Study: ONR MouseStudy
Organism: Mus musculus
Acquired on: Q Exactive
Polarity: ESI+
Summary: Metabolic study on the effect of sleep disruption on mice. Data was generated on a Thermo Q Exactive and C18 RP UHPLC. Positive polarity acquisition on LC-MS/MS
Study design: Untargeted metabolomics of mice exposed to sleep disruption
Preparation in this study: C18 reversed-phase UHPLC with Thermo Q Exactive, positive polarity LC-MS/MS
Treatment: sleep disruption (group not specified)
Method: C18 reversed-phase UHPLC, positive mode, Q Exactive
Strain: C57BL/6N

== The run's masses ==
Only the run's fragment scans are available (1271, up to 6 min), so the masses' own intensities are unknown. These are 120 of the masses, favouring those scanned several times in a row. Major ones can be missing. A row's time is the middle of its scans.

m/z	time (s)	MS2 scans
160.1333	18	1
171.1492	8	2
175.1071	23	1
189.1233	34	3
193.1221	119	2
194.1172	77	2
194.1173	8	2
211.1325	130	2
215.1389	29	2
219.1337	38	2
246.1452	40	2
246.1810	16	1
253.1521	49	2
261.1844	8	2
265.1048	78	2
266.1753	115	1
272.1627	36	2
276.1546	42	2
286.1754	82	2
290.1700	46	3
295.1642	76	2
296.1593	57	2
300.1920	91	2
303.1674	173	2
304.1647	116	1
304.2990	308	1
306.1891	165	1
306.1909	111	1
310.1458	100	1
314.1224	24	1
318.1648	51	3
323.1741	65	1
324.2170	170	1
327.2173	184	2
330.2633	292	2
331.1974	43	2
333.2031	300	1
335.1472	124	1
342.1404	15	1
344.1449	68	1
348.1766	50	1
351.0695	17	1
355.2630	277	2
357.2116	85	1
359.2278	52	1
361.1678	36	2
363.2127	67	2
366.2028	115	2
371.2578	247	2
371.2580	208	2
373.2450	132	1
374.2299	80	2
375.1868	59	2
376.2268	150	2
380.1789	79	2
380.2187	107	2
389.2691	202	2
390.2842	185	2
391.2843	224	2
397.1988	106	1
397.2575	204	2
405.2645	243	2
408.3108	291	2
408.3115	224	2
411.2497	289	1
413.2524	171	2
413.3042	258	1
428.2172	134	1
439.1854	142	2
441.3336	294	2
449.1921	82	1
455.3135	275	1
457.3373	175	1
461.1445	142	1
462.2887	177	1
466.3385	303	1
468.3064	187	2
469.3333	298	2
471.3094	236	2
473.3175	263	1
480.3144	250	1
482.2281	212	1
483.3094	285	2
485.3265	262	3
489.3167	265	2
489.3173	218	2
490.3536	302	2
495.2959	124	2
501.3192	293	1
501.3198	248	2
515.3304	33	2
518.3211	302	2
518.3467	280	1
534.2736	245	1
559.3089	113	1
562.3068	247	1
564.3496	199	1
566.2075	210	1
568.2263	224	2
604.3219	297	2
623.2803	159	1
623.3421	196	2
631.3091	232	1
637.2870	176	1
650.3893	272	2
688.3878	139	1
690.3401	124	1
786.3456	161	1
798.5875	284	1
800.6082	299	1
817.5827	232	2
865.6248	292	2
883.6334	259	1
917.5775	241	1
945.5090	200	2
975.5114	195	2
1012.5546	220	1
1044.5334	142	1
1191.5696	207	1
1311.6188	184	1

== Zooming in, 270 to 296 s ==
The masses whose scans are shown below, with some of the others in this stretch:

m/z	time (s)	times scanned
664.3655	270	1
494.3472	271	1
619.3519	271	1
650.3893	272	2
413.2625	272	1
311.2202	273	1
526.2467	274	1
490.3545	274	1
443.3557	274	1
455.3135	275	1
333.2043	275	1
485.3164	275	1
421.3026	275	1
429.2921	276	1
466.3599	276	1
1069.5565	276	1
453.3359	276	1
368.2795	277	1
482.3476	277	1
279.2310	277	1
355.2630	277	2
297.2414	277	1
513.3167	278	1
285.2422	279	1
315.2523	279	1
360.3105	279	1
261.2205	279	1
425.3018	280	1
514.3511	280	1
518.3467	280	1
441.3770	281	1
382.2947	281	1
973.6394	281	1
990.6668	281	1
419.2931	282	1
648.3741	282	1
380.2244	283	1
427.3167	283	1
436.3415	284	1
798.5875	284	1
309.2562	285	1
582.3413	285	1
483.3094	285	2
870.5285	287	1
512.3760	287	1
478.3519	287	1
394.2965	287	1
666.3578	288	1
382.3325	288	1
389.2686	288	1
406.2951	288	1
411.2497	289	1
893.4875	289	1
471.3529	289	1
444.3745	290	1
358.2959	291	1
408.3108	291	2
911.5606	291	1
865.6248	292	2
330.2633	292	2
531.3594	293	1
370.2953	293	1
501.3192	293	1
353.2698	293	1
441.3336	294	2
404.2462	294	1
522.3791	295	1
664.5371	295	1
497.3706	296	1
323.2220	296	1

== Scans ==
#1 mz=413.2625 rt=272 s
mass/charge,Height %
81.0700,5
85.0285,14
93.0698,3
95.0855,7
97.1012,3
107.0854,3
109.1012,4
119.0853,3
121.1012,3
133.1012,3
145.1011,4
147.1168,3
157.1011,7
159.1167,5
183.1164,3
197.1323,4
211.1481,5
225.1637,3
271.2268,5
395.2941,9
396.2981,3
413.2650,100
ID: C24H38NaO4+; most likely C24H38O4 as [M+Na]+. No structure assigned.
Possible structures for C24H38O4 [M+Na]+ (probability):
3a,7k-chenodeoxy-cholic-acid, CC(CCC(=O)O)C1CCC2C3C(=O)CC4CC(O)CCC4(C)C3CCC12C, p=0.11
CC(CCC(=O)O)C1CCC2C3CC(=O)C4CC(O)CCC4(C)C3CCC12C, p=0.11
3alpha,12beta-Dihydroxy-5beta-chol-9(11)-en-24-oic Acid, CC(CCC(=O)O)C1CCC2C3CCC4CC(O)CCC4(C)C3=CC(O)C12C, p=0.04
something else, p=0.74

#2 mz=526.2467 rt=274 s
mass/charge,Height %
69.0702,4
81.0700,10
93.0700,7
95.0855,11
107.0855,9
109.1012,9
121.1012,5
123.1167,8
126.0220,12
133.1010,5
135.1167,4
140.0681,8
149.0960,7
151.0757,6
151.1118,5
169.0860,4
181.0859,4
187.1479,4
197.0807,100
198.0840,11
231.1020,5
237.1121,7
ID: Tentative composition C26H40NO8S+. A better scan would help confirm this.
Possible structures for C26H39NO8S [M+H]+ (probability):
COc1c(O)c(C)c(CC=C(C)CCC=C(C)CCC=C(C)C(=O)NCCS(=O)(=O)O)c(O)c1OC (in silico), p=0.10
something else, p=0.90

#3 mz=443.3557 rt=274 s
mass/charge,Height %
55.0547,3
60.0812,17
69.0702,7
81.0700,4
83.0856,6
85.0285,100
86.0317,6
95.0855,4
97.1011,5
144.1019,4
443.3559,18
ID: Probably CAR 18:1;O, C25H47NO5, as [M+H]+. What was isolated is the M+1 isotope of that ion.

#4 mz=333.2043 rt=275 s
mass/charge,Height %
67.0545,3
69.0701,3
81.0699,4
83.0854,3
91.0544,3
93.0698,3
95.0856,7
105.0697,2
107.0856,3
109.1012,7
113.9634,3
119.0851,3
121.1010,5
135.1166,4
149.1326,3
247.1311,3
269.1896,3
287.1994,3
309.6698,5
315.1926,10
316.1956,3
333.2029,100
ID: Tentative composition C18H30NaO4+. Another ion of the same compound would help confirm this.

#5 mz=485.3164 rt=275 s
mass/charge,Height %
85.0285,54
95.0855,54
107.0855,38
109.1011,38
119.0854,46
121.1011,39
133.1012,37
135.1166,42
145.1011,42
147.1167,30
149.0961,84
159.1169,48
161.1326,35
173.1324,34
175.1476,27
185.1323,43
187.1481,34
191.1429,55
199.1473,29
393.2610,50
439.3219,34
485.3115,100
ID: Tentative composition C30H43O5+. What was isolated is the M+2 isotope of that ion.

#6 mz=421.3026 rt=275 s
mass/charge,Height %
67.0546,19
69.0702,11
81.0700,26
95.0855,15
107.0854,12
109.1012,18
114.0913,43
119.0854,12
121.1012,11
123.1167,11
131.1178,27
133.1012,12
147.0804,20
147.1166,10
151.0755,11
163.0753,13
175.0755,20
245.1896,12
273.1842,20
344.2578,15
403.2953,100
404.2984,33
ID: By mass alone: 119.0854 C9H11+, 109.1012 C8H13+, 95.0855 C7H11+, 81.0700 C6H9+, 67.0546 C5H7+.

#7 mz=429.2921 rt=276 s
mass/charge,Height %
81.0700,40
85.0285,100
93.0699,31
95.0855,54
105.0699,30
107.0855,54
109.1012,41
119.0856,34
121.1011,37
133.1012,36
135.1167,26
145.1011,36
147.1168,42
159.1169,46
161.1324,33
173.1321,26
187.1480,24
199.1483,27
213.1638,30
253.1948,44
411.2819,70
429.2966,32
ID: Losses from the precursor: H2O to 411.2819. By mass alone: 159.1169 C12H15+, 147.1168 C11H15+, 107.0855 C8H11+, 95.0855 C7H11+, 85.0285 C4H5O2+.

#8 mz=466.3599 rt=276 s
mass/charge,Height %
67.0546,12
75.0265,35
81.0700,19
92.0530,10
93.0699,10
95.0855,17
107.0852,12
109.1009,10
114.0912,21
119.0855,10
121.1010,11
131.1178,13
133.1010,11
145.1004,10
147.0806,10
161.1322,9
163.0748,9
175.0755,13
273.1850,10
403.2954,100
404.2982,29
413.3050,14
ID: By mass alone: 133.1010 C10H13+, 107.0852 C8H11+, 95.0855 C7H11+, 81.0700 C6H9+, 67.0546 C5H7+.

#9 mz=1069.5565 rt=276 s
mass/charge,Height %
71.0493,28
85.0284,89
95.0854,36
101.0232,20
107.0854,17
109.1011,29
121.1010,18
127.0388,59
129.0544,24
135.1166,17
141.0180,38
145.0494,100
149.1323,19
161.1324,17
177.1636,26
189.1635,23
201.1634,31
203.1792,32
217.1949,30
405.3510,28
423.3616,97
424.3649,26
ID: Likely Soyasaponin bg, CC1=C(O)C(=O)CC(OC2CC(C)(C)CC3C4=CCC5C6(C)CCC(OC7OC(C(=O)O)C(O)C(O)C7OC7OC(CO)C(O)C(O)C7OC7OC(C)C(O)C(O)C7O)C(C)(CO)C6CCC5(C)C4(C)CCC23C)O1 or a close isomer (C54H84O21, [M+H]+).
Possible structures (probability):
Soyasaponin bg, CC1=C(O)C(=O)CC(OC2CC(C)(C)CC3C4=CCC5C6(C)CCC(OC7OC(C(=O)O)C(O)C(O)C7OC7OC(CO)C(O)C(O)C7OC7OC(C)C(O)C(O)C7O)C(C)(CO)C6CCC5(C)C4(C)CCC23C)O1 as [M+H]+, p=0.21
Primulic acid, CC1OC(OC2C(OC3CCC4(C)C(CCC5(C)C4CC=C4C6CC(C)(C)CCC6(CO)C(O)CC45C)C3(C)C)OC(C(=O)O)C(OC3OC(COC4OC(CO)C(O)C(O)C4O)C(O)C(O)C3O)C2O)C(O)C(O)C1O as [M+H-2H2O]+, p=0.03
something else, p=0.76

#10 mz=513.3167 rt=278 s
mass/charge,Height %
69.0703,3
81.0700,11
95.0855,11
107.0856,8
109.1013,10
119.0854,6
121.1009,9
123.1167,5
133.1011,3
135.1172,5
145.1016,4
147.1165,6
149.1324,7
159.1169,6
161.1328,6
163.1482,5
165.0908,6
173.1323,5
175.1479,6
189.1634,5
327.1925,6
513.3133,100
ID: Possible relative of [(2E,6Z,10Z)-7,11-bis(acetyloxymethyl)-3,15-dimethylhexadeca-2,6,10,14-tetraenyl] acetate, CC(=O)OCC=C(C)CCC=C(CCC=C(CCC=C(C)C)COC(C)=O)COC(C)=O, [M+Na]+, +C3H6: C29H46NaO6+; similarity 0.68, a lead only. Ranked ion formulas (unconfirmed): C26H45N2O8+, score 0.30. By mass alone: 149.1324 C11H17+, 109.1013 C8H13+, 107.0856 C8H11+, 95.0855 C7H11+, 81.0700 C6H9+.

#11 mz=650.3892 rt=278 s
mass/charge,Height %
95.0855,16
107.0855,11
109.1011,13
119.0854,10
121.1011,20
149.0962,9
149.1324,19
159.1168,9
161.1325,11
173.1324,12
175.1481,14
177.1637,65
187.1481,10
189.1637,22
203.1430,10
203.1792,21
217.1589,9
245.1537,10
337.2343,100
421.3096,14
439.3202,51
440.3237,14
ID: C35H56NO10+; most likely C35H52O10 as [M+NH4]+. No structure assigned.

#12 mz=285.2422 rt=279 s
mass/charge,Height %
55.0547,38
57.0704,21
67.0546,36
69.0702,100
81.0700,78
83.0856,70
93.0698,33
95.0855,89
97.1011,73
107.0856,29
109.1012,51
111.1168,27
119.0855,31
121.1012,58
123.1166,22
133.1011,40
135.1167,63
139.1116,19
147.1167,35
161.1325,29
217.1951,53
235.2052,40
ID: Ion formula C17H33O3+; adduct and structure open. Class: Fatty Acyls.

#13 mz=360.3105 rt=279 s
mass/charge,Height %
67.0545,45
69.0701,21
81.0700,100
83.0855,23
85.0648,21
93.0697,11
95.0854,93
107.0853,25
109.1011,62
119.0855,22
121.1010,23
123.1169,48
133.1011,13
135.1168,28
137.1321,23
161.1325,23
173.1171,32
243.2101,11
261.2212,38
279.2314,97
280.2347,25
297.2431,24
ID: C20H42NO4+; most likely C20H38O4 as [M+NH4]+. No structure assigned.

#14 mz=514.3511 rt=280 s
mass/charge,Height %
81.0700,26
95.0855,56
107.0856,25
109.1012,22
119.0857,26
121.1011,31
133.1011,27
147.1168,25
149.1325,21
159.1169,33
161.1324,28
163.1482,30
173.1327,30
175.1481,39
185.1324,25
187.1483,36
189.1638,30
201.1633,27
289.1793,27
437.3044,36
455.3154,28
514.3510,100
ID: Tentative composition C31H48NO5+. A better scan would help confirm this.

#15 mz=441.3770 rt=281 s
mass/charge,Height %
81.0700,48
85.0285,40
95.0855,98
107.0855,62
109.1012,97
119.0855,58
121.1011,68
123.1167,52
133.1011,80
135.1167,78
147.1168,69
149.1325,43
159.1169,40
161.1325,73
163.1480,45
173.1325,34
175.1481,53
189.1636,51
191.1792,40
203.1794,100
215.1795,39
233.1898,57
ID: Ranked ion formulas (unconfirmed): C24H49N4O3+, score 0.60. Top candidate: [M+H]+ of C24H48N4O3. By mass alone: 161.1325 C12H17+, 135.1167 C10H15+, 133.1011 C10H13+, 109.1012 C8H13+, 95.0855 C7H11+.

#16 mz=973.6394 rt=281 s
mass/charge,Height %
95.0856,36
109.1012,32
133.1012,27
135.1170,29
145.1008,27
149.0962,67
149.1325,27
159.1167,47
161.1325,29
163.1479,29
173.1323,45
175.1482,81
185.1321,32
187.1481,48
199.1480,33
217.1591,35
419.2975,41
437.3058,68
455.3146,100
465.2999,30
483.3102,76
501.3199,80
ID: By mass alone: 173.1323 C13H17+, 159.1167 C12H15+, 149.0962 C10H13O+, 109.1012 C8H13+, 95.0856 C7H11+.

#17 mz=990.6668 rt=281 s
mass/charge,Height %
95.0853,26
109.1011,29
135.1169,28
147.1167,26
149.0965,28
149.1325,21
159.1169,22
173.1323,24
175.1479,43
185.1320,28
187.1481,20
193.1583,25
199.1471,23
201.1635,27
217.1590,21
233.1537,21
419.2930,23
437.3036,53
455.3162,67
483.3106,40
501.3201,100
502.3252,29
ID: By mass alone: 149.0965 C10H13O+, 147.1167 C11H15+, 135.1169 C10H15+, 109.1011 C8H13+, 95.0853 C7H11+.

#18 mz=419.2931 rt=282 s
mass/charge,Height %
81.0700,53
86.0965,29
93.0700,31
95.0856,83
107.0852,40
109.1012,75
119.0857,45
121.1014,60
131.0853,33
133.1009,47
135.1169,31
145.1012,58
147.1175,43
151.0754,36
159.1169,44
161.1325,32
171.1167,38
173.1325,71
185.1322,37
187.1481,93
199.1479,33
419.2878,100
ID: By mass alone: 173.1325 C13H17+, 145.1012 C11H13+, 109.1012 C8H13+, 95.0856 C7H11+, 81.0700 C6H9+.

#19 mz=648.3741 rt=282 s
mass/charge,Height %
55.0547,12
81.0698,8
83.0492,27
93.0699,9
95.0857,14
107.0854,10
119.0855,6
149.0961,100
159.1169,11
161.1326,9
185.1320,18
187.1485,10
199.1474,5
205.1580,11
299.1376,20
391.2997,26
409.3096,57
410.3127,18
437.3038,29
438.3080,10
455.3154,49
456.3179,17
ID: C35H54NO10+; most likely C35H50O10 as [M+NH4]+. No structure assigned.

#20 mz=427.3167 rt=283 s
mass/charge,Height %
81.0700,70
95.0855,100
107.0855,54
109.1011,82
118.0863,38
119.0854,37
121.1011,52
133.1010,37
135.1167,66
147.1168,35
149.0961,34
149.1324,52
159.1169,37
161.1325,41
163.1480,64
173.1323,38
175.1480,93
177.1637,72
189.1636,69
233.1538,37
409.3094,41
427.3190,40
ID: Ranked ion formulas (unconfirmed): C23H43N2O5+, score 0.82. Top candidate: [M+H]+ of C23H42N2O5. By mass alone: 163.1480 C12H19+, 135.1167 C10H15+, 109.1011 C8H13+, 95.0855 C7H11+, 81.0700 C6H9+.

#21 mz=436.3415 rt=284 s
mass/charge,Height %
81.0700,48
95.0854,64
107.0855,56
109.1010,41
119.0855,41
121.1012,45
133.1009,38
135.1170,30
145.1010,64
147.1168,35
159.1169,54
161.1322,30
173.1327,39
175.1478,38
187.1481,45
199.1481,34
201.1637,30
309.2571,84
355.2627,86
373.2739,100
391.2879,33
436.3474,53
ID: Ranked ion formulas (unconfirmed): C26H46NO4+, score 0.85. By mass alone: 159.1169 C12H15+, 145.1010 C11H13+, 107.0855 C8H11+, 95.0854 C7H11+, 81.0700 C6H9+.

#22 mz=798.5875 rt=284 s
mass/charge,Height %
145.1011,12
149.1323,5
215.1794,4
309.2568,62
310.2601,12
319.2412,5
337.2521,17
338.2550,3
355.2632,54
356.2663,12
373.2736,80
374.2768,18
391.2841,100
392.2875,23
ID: Likely 12-Ketolithocholic acid, CC(CCC(=O)O)C1CCC2C3CCC4CC(O)CCC4(C)C3CC(=O)C12C or a close isomer (C24H38O4, [2M+NH4]+). Class: Steroids and steroid derivatives. Another ion of the same compound would help confirm this.

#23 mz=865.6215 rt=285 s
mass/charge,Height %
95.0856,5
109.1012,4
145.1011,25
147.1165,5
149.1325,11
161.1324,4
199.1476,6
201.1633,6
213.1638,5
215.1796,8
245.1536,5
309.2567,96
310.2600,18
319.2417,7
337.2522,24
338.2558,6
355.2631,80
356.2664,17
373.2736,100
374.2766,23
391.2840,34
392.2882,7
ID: By mass alone: 149.1325 C11H17+, 147.1165 C11H15+, 145.1011 C11H13+.

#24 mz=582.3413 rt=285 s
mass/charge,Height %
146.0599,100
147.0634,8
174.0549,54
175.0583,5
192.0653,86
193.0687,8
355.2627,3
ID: Tentative composition C34H48NO7+.

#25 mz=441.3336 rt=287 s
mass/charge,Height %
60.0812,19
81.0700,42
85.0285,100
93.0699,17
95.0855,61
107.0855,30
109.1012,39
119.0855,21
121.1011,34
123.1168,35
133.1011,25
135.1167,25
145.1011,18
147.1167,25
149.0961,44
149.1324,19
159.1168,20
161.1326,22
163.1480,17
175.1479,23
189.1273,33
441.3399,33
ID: Tentative composition C29H45O3+.

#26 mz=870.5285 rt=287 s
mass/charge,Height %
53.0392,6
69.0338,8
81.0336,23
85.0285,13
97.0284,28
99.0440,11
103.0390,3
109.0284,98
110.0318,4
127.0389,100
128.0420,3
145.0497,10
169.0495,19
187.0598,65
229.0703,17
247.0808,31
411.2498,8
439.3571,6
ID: By mass alone: 85.0285 C4H5O2+, 81.0336 C5H5O+, 69.0338 C4H5O+, 53.0392 C4H5+.

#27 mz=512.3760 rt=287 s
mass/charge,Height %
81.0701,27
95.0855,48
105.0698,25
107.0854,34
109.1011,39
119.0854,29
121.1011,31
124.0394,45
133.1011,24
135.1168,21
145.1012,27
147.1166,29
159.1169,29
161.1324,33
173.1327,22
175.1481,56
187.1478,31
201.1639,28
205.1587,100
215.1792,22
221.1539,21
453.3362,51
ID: By mass alone: 161.1324 C12H17+, 124.0394 C6H6NO2+, 109.1011 C8H13+, 107.0854 C8H11+, 95.0855 C7H11+.

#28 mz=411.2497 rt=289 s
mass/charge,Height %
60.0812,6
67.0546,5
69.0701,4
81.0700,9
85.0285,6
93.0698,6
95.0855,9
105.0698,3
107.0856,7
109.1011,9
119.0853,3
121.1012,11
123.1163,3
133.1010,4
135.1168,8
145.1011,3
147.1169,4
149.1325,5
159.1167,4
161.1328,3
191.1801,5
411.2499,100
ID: Ranked ion formulas (unconfirmed): C21H35N2O6+, score 0.17. By mass alone: 135.1168 C10H15+, 109.1011 C8H13+, 107.0856 C8H11+, 95.0855 C7H11+, 81.0700 C6H9+.

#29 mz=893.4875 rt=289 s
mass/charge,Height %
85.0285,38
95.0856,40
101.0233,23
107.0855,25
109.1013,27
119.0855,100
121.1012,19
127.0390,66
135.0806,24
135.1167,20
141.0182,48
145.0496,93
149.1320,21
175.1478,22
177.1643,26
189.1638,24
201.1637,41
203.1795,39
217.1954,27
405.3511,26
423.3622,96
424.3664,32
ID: Tentative composition C47H73O16+.

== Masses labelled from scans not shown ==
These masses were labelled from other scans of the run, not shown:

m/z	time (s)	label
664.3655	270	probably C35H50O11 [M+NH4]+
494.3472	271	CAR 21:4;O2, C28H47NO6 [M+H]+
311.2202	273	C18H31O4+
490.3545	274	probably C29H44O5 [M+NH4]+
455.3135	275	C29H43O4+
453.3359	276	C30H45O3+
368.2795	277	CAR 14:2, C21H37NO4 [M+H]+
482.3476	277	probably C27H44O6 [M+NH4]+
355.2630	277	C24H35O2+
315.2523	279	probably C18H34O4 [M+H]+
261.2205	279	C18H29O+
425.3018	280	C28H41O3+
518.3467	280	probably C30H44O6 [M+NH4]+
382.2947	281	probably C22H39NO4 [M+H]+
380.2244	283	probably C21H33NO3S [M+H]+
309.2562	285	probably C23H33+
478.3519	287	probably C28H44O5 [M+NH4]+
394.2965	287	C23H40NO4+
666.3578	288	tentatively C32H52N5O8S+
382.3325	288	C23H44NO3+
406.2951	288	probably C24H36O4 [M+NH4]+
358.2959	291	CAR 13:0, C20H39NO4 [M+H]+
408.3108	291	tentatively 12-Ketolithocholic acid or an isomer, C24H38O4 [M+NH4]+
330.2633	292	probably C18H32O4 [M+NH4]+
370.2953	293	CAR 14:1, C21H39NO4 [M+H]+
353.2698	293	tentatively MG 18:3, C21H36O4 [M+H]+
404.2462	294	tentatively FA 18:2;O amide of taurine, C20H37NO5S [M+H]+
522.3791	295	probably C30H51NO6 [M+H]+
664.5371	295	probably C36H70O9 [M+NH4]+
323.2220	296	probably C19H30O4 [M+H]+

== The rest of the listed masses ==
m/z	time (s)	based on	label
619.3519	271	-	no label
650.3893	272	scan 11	probably C35H52O10 [M+NH4]+
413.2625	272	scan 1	probably C24H38O4 [M+Na]+
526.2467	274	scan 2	tentatively C26H40NO8S+
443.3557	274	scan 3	perhaps an isotope peak of C25H48NO5+
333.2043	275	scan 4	tentatively C18H30NaO4+
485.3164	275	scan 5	perhaps an isotope peak of C30H43O5+
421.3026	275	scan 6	no label
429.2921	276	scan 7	no label
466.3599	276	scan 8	no label
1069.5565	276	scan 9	likely Soyasaponin bg or an isomer, C54H84O21 [M+H]+
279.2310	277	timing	probably [M+H-2H2O]+ of the molecule that gives 315.2523 (C18H34O4)
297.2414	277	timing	probably [M+H-H2O]+ of the molecule that gives 315.2523 (C18H34O4)
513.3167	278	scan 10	no label
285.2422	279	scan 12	C17H33O3+
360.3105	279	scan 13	probably C20H38O4 [M+NH4]+
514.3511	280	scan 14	tentatively C31H48NO5+
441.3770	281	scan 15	no label
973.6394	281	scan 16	no label
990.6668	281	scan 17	no label
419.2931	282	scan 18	no label
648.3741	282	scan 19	probably C35H50O10 [M+NH4]+
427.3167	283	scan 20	no label
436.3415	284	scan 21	no label
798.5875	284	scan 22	likely 12-Ketolithocholic acid or an isomer, C24H38O4 [2M+NH4]+
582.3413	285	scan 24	tentatively C34H48NO7+
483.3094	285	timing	probably [M+H-H2O]+ of the molecule that gives 518.3467 (C30H44O6)
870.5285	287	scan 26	no label
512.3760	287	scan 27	no label
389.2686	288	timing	probably [M+H]+ of the molecule that gives 406.2951 (C24H36O4)
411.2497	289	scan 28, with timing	probably [M+Na]+ of the molecule that gives 406.2951 (C24H36O4)
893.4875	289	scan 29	tentatively C47H73O16+
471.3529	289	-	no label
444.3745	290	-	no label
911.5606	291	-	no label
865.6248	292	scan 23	no label
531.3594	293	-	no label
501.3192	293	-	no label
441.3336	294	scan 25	tentatively C29H45O3+
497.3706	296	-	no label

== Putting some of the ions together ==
- At 279 s, 3 masses probably come from one molecule, C18H34O4: 315.2523 [M+H]+, 297.2414 [M+H-H2O]+ and 279.2310 [M+H-2H2O]+.
- At 280 s, 2 masses probably come from one molecule, C30H44O6: 518.3467 [M+NH4]+ and 483.3094 [M+H-H2O]+.
- At 288 s, 3 masses probably come from one molecule, C24H36O4: 406.2951 [M+NH4]+, 389.2686 [M+H]+ and 411.2497 [M+Na]+.